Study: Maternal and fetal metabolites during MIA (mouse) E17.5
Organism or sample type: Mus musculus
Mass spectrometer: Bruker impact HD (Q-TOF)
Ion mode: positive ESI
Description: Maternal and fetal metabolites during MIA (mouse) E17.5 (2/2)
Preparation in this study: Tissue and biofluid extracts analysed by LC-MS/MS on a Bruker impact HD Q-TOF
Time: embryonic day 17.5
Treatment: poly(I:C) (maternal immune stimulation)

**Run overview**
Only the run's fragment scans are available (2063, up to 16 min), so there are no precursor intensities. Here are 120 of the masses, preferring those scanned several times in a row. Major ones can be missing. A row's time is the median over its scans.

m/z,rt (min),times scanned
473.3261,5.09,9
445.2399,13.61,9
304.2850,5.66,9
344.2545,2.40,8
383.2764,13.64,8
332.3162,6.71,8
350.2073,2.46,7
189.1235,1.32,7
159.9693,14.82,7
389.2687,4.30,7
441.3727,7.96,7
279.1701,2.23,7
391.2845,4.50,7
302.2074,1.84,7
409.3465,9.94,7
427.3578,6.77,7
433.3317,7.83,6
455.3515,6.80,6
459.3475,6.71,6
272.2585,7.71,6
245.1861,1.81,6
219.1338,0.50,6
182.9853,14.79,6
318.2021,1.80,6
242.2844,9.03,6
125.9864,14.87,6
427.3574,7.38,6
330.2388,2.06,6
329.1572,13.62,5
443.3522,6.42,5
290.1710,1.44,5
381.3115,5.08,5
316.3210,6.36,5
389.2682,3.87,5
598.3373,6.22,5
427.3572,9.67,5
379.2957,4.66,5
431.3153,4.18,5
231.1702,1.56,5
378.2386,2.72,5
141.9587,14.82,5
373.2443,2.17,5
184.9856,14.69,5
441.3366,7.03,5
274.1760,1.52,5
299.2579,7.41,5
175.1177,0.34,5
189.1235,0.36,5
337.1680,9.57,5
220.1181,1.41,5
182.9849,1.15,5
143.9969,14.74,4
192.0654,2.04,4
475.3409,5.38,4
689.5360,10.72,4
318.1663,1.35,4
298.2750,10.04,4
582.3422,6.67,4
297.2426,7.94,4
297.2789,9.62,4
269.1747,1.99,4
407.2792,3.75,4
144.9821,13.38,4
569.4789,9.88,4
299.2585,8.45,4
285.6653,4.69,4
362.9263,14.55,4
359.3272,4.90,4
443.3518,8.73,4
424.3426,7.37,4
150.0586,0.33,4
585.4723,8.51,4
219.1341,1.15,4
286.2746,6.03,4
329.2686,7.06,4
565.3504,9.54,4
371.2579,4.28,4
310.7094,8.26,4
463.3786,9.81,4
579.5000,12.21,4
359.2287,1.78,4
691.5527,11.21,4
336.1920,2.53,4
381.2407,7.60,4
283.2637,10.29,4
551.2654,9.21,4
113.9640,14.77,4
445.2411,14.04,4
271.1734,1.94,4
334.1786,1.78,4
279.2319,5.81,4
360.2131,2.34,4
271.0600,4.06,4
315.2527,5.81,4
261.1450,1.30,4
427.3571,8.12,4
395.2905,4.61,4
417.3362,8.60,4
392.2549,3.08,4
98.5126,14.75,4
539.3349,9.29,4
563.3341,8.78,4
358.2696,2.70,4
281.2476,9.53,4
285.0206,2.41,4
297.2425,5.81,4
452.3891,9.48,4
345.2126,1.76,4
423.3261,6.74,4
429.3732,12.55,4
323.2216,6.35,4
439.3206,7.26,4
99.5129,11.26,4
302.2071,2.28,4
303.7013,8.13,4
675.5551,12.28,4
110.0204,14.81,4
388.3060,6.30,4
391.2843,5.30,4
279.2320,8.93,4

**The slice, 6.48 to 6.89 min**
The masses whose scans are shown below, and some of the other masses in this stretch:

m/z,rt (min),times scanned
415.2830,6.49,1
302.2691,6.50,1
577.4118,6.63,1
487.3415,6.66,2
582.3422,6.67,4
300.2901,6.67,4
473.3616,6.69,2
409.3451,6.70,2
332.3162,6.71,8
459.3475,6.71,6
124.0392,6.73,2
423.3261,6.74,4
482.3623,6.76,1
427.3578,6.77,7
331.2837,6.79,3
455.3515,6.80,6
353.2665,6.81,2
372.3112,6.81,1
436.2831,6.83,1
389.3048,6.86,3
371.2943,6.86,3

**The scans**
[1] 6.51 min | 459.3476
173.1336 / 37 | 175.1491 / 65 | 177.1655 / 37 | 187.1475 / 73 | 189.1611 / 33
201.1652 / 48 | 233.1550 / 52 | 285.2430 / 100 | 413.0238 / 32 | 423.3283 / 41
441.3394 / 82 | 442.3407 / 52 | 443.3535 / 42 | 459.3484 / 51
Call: Composition C29H47O4+; not identified further. (p = 1.00).
Assigned peaks: 173.1336: C13H17+; 175.1491: C13H19+; 177.1655: C13H21+; 187.1475: C14H19+; 201.1652: C15H21+; 233.1550: C15H21O2+; 285.2430: C17H33O3+; 423.3283: C29H43O2+ loss of 2 H2O; 441.3394: C29H45O3+ loss of H2O; 459.3484: precursor

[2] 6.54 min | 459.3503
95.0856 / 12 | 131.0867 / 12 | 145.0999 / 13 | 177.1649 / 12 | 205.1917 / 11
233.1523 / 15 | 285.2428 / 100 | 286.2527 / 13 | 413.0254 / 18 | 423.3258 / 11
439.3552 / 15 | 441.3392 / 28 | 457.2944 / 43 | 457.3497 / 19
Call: Tentative composition C29H47O4+. This scan alone may not settle the call. (p = 0.90).
Assigned peaks: 95.0856: C7H11+; 131.0867: C10H11+; 177.1649: C13H21+; 233.1523: C15H21O2+; 285.2428: C17H33O3+; 423.3258: C29H43O2+ loss of 2 H2O; 441.3392: C29H45O3+ loss of H2O

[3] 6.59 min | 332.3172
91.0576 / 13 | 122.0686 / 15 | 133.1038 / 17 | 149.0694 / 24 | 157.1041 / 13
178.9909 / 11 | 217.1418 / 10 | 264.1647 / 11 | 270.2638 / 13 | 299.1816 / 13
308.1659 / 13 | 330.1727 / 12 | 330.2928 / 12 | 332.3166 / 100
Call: Tentative composition C19H42NO3+. This scan alone may not settle the call. Some main peaks are unassigned, so the spectrum may be mixed.

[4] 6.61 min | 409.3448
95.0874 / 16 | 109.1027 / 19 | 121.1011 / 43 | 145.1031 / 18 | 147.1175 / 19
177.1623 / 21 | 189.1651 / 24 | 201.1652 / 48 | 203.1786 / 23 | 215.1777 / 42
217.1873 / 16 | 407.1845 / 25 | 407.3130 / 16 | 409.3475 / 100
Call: Tentative composition C29H45O+. Another ion of the same compound would help confirm this.

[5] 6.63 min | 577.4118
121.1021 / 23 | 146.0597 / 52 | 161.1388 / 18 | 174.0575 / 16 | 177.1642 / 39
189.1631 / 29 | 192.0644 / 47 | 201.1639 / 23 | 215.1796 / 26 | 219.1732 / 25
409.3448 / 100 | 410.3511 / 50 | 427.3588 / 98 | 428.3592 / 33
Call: Composition C34H57O7+; not identified further. (p = 1.00).
Assigned peaks: 121.1021: C9H13+; 177.1642: C13H21+; 189.1631: C14H21+; 201.1639: C15H21+; 215.1796: C16H23+; 219.1732: C15H23O+; 409.3448: C29H45O+; 427.3588: C29H47O2+

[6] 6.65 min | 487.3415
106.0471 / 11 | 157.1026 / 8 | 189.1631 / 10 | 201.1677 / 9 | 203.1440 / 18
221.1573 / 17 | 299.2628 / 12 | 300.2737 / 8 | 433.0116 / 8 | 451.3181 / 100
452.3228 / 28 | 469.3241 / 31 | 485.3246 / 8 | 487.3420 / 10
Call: Composition C30H47O5+; not identified further. (p = 0.95).
Assigned peaks: 157.1026: C12H13+; 189.1631: C14H21+; 203.1440: C14H19O+; 451.3181: C30H43O3+ loss of 2 H2O; 487.3420: precursor

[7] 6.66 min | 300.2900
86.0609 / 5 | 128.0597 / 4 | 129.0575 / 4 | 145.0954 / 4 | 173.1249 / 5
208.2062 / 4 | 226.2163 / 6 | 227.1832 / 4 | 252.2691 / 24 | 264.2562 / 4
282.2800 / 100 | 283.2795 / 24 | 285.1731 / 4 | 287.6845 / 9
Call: Likely formula C18H37NO2 ([M+H]+, ion C18H38NO2+). (p = 0.84).
Assigned peaks: 86.0609: C4H8NO+; 226.2163: C14H28NO+ loss of C4H10O; 252.2691: C17H34N+ loss of CH4O2; 282.2800: C18H36NO+ loss of H2O

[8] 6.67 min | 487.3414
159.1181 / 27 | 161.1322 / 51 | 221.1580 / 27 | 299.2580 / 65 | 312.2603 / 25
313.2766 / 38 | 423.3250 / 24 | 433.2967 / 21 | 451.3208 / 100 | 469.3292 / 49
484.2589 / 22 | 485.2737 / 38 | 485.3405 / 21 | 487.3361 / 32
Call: Composition C30H47O5+; not identified further. (p = 0.99).
Assigned peaks: 159.1181: C12H15+; 161.1322: C12H17+; 299.2580: C18H35O3+; 313.2766: C19H37O3+; 423.3250: C29H43O2+ loss of CH2O2 + H2O; 433.2967: C26H41O5+ loss of C4H6; 451.3208: C30H43O3+ loss of 2 H2O; 469.3292: C30H45O4+ loss of H2O
Chance of each structure for C30H46O5 [M+H]+: Quillaic acid, CC1(C)CCC2(C(=O)O)C(O)CC3(C)C(=CCC4C5(C)CCC(O)C(C)(C=O)C5CCC43C)C2C1 (25%); CC1CC2OC3(OC2C(C)(C)O)C1C1(C)CCC24CC25CCC(O)C(C)(C)C5CC=C4C1(C)C3O (4%); Acerinol, CC1CC2OC3(OC2C(C)(C)O)C1C1(C)CCC2=C(CCC4C5(CCC(O5)C4(C)C)C2)C1(C)C3O (3%); not listed (68%)

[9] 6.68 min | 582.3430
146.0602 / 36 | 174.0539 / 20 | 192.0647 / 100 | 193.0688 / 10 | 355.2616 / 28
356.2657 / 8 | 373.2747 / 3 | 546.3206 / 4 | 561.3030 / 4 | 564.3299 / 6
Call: No formula scored well. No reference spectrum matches. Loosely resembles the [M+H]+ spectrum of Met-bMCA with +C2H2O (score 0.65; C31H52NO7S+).

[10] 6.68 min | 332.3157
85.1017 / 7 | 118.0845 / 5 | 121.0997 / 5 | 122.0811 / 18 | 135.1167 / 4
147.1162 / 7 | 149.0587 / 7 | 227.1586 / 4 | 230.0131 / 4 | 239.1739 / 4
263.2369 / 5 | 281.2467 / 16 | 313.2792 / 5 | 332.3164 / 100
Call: Tentative composition C19H42NO3+. This scan alone may not settle the call.

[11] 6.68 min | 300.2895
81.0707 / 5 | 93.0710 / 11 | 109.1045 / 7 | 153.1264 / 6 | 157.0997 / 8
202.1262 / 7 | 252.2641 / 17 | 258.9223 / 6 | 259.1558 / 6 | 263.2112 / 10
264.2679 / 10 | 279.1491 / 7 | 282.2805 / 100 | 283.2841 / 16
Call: Composition C18H38NO2+; not identified further. (p = 1.00).
Assigned peaks: 81.0707: C6H9+; 93.0710: C7H9+; 153.1264: C10H17O+; 264.2679: C18H34N+ loss of 2 H2O; 282.2805: C18H36NO+ loss of H2O

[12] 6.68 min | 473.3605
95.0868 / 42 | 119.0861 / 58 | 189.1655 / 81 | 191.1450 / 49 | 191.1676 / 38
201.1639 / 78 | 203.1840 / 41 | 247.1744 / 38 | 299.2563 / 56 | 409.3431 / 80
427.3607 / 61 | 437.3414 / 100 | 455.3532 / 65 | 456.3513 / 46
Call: Composition C30H49O4+; not identified further. (p = 1.00). Likely class: Prenol lipids.
Assigned peaks: 95.0868: C7H11+; 119.0861: C9H11+; 189.1655: C14H21+; 201.1639: C15H21+; 299.2563: C18H35O3+; 427.3607: C29H47O2+ loss of CH2O2; 437.3414: C30H45O2+ loss of 2 H2O; 455.3532: C30H47O3+ loss of H2O

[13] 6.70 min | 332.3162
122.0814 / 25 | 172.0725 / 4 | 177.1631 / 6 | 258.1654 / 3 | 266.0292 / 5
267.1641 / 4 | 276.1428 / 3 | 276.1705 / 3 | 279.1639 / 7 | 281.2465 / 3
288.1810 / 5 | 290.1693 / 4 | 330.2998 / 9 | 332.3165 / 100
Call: Tentative composition C19H42NO3+.

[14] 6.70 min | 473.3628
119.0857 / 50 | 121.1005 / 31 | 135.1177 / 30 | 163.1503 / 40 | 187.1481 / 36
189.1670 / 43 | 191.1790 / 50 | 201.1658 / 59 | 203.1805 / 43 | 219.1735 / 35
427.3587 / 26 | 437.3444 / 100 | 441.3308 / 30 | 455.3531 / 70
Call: Composition C30H49O4+; not identified further.

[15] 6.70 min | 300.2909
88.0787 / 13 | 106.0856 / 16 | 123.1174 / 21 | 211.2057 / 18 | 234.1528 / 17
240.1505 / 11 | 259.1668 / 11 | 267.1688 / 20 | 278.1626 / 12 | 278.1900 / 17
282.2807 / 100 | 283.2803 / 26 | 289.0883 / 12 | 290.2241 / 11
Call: Composition C18H38NO2+; not identified further.

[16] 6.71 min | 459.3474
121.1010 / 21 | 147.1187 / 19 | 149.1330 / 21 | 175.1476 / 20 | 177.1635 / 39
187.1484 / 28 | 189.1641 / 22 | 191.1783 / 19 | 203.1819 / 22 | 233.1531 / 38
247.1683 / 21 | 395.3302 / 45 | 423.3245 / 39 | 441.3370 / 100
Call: Likely formula C29H46O4 ([M+H]+, ion C29H47O4+). (p = 0.81). Likely class: Prenol lipids.
Assigned peaks: 121.1010: C9H13+; 149.1330: C11H17+; 175.1476: C13H19+; 177.1635: C13H21+; 187.1484: C14H19+; 189.1641: C14H21+; 191.1783: C14H23+; 233.1531: C15H21O2+; 247.1683: C16H23O2+; 395.3302: C28H43O+ loss of CH2O2 + H2O; 423.3245: C29H43O2+ loss of 2 H2O; 441.3370: C29H45O3+ loss of H2O

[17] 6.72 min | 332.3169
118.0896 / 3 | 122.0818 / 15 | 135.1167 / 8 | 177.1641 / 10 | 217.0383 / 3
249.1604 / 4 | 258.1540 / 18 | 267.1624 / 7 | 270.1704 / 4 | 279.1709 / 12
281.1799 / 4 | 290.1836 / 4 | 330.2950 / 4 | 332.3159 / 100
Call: Tentative composition C19H42NO3+. This scan alone may not settle the call.

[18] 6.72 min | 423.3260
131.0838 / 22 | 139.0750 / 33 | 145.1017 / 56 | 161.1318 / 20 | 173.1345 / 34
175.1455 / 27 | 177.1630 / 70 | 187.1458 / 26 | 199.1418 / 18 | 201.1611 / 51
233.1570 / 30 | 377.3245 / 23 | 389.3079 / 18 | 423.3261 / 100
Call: Comes out with scan 16, and together they fit one molecule, C29H46O4, as [M+H]+ there and [M+H-2H2O]+ here. So this ion is probably C29H43O2+.

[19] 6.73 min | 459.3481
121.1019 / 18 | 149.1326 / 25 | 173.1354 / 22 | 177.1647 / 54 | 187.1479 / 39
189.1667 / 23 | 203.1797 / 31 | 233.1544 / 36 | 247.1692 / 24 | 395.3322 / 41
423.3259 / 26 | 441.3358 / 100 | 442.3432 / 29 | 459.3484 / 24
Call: Likely formula C29H46O4 ([M+H]+, ion C29H47O4+). (p = 0.82). Likely class: Prenol lipids.
Assigned peaks: 121.1019: C9H13+; 149.1326: C11H17+; 177.1647: C13H21+; 187.1479: C14H19+; 203.1797: C15H23+; 233.1544: C15H21O2+; 247.1692: C16H23O2+; 395.3322: C28H43O+ loss of CH2O2 + H2O; 423.3259: C29H43O2+ loss of 2 H2O; 441.3358: C29H45O3+ loss of H2O; 459.3484: precursor

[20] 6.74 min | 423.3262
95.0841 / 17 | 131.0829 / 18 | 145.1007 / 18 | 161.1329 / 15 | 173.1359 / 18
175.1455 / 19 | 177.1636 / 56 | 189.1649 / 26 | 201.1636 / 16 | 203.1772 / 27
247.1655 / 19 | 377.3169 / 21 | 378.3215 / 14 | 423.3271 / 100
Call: Comes out with scan 16, and the two masses fit one molecule, C29H46O4, as [M+H]+ there and [M+H-2H2O]+ here. That would make the ion C29H43O2+.

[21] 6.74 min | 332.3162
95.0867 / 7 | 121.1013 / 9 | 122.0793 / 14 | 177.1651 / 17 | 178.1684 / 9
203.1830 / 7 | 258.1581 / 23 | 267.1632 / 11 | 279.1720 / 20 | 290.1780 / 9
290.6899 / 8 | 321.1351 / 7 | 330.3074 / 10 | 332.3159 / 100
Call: Tentative composition C19H42NO3+. This scan alone may not settle the call.

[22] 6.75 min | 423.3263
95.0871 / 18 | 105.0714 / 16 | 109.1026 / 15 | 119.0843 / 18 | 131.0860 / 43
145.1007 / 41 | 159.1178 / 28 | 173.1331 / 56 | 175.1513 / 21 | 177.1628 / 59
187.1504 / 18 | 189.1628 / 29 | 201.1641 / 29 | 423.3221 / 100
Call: Comes out with scan 16, and together they fit one molecule, C29H46O4, as [M+H]+ there and [M+H-2H2O]+ here. Without that clue: By mass alone: 173.1331 C13H17+, 159.1178 C12H15+, 131.0860 C10H11+, 109.1026 C8H13+. No formula scored well. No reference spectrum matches.

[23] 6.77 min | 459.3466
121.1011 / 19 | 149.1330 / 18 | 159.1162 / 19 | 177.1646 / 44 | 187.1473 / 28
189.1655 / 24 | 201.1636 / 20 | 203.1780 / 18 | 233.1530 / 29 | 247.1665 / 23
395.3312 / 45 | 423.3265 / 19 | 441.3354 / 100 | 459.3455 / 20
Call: Likely formula C29H46O4 ([M+H]+, ion C29H47O4+). (p = 0.82). Likely class: Prenol lipids.
Assigned peaks: 121.1011: C9H13+; 149.1330: C11H17+; 159.1162: C12H15+; 177.1646: C13H21+; 187.1473: C14H19+; 189.1655: C14H21+; 201.1636: C15H21+; 203.1780: C15H23+; 233.1530: C15H21O2+; 395.3312: C28H43O+ loss of CH2O2 + H2O; 423.3265: C29H43O2+ loss of 2 H2O; 441.3354: C29H45O3+ loss of H2O; 459.3455: precursor

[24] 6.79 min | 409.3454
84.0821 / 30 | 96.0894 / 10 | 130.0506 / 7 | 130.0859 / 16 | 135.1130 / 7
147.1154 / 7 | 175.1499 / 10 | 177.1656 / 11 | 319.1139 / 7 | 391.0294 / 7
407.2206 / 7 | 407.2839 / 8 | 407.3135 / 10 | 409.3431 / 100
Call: Tentative composition C24H45N2O3+. This scan alone may not settle the call.

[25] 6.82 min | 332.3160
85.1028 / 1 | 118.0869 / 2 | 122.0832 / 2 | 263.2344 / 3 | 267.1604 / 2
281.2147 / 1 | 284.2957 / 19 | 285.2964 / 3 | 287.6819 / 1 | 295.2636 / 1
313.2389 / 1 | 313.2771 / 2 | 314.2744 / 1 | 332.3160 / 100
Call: Tentative composition C19H42NO3+. (p = 0.73).
Assigned peaks: 118.0869: C5H12NO2+; 284.2957: C18H38NO+ loss of CH4O2; 332.3160: precursor

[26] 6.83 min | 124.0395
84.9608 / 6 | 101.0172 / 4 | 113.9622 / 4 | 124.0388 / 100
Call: Tentative composition C6H6NO2+.

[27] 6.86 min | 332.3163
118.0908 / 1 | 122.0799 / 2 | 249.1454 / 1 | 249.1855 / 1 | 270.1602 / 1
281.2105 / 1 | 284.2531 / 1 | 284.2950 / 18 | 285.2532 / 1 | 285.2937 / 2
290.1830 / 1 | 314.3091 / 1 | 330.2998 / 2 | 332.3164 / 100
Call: Tentative composition C19H42NO3+. This scan alone may not settle the call. (p = 0.90).
Assigned peaks: 122.0799: C4H12NO3+; 284.2950: C18H38NO+ loss of CH4O2; 332.3164: precursor

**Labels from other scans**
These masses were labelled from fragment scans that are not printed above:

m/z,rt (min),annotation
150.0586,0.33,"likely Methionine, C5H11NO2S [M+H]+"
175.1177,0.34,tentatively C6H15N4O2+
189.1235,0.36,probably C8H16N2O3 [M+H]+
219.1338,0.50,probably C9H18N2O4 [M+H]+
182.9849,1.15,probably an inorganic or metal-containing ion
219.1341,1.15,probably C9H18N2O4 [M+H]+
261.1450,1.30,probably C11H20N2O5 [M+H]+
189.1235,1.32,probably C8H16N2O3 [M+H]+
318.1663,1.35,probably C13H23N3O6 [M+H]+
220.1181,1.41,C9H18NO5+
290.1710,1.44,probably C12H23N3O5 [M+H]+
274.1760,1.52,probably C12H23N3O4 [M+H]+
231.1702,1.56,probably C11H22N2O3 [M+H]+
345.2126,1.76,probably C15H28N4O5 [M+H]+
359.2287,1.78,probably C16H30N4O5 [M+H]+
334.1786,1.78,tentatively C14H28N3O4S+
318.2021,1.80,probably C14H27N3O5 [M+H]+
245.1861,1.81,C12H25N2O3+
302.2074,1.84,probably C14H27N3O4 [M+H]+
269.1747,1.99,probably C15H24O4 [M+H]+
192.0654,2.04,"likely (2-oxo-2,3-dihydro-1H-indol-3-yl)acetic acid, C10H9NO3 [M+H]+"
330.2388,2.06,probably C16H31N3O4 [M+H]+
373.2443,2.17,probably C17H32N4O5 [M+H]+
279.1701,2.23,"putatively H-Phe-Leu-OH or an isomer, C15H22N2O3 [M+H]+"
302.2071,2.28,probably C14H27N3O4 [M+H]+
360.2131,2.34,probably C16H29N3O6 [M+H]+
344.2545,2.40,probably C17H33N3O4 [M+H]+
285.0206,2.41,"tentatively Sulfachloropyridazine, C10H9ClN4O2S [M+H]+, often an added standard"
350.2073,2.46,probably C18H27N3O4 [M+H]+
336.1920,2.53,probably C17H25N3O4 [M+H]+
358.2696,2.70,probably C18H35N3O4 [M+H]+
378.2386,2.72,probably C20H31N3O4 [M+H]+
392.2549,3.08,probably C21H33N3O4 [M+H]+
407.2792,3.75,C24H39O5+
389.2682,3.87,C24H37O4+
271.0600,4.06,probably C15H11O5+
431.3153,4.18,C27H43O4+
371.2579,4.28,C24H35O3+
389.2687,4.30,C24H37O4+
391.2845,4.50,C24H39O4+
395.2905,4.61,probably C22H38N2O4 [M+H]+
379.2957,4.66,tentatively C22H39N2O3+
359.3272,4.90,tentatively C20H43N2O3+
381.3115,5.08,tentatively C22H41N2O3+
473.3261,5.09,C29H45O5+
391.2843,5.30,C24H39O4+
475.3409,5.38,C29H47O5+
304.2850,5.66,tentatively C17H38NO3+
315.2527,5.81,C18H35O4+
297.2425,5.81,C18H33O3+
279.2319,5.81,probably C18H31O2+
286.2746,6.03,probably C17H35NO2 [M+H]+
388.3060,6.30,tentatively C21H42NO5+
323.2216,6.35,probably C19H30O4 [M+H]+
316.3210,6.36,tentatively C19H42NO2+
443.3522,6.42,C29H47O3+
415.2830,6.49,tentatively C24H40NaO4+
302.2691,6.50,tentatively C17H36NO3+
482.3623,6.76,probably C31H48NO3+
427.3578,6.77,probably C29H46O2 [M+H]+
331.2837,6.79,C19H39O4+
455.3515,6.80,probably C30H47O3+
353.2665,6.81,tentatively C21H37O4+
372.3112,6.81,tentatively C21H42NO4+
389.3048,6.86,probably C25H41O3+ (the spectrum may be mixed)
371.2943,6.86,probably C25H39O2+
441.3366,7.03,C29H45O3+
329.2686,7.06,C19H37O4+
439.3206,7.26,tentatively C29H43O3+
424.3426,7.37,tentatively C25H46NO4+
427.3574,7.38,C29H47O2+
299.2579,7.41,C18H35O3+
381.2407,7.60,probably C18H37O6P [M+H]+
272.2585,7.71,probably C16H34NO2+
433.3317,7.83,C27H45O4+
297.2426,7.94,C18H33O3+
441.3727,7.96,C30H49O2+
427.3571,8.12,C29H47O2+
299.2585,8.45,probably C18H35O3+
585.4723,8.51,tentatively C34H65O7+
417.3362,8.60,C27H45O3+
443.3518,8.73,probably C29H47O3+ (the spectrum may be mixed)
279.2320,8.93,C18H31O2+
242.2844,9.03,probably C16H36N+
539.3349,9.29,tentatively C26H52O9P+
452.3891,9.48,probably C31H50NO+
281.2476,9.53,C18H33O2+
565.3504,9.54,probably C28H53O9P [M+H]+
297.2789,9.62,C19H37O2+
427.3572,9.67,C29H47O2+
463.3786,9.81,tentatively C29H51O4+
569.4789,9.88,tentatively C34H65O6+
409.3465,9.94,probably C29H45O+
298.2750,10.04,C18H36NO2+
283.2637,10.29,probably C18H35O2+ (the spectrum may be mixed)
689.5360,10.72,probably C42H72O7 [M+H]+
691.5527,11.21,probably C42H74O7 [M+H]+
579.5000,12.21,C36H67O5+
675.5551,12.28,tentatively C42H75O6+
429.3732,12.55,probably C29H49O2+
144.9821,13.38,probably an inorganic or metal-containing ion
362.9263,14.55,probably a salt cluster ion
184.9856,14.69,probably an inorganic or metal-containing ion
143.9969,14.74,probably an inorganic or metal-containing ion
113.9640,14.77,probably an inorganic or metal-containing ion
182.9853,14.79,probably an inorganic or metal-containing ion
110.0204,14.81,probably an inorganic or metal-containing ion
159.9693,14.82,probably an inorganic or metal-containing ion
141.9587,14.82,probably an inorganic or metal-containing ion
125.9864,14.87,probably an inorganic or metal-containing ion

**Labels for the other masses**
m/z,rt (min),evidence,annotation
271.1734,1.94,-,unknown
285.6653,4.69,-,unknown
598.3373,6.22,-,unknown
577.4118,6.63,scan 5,C34H57O7+
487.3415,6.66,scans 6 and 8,C30H47O5+
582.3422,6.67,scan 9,unknown
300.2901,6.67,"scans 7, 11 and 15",probably C18H37NO2 [M+H]+
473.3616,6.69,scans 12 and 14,C30H49O4+
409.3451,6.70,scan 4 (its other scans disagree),tentatively C29H45O+
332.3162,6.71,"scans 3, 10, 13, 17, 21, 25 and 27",tentatively C19H42NO3+ (the spectrum may be mixed)
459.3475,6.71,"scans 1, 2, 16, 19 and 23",probably C29H46O4 [M+H]+
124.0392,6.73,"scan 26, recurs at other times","tentatively C6H6NO2+ (perhaps background, or a peak's tail)"
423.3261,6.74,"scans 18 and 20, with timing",probably [M+H-2H2O]+ of the molecule that gives 459.3475 (C29H46O4)
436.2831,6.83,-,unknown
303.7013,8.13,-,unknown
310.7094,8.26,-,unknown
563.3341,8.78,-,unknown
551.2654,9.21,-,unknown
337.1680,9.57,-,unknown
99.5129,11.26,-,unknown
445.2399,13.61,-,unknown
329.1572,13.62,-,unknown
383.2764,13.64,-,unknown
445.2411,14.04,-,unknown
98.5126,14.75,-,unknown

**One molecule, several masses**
- At 6.71 min, 2 masses probably come from one molecule, C29H46O4: 459.3475 [M+H]+ and 423.3261 [M+H-2H2O]+.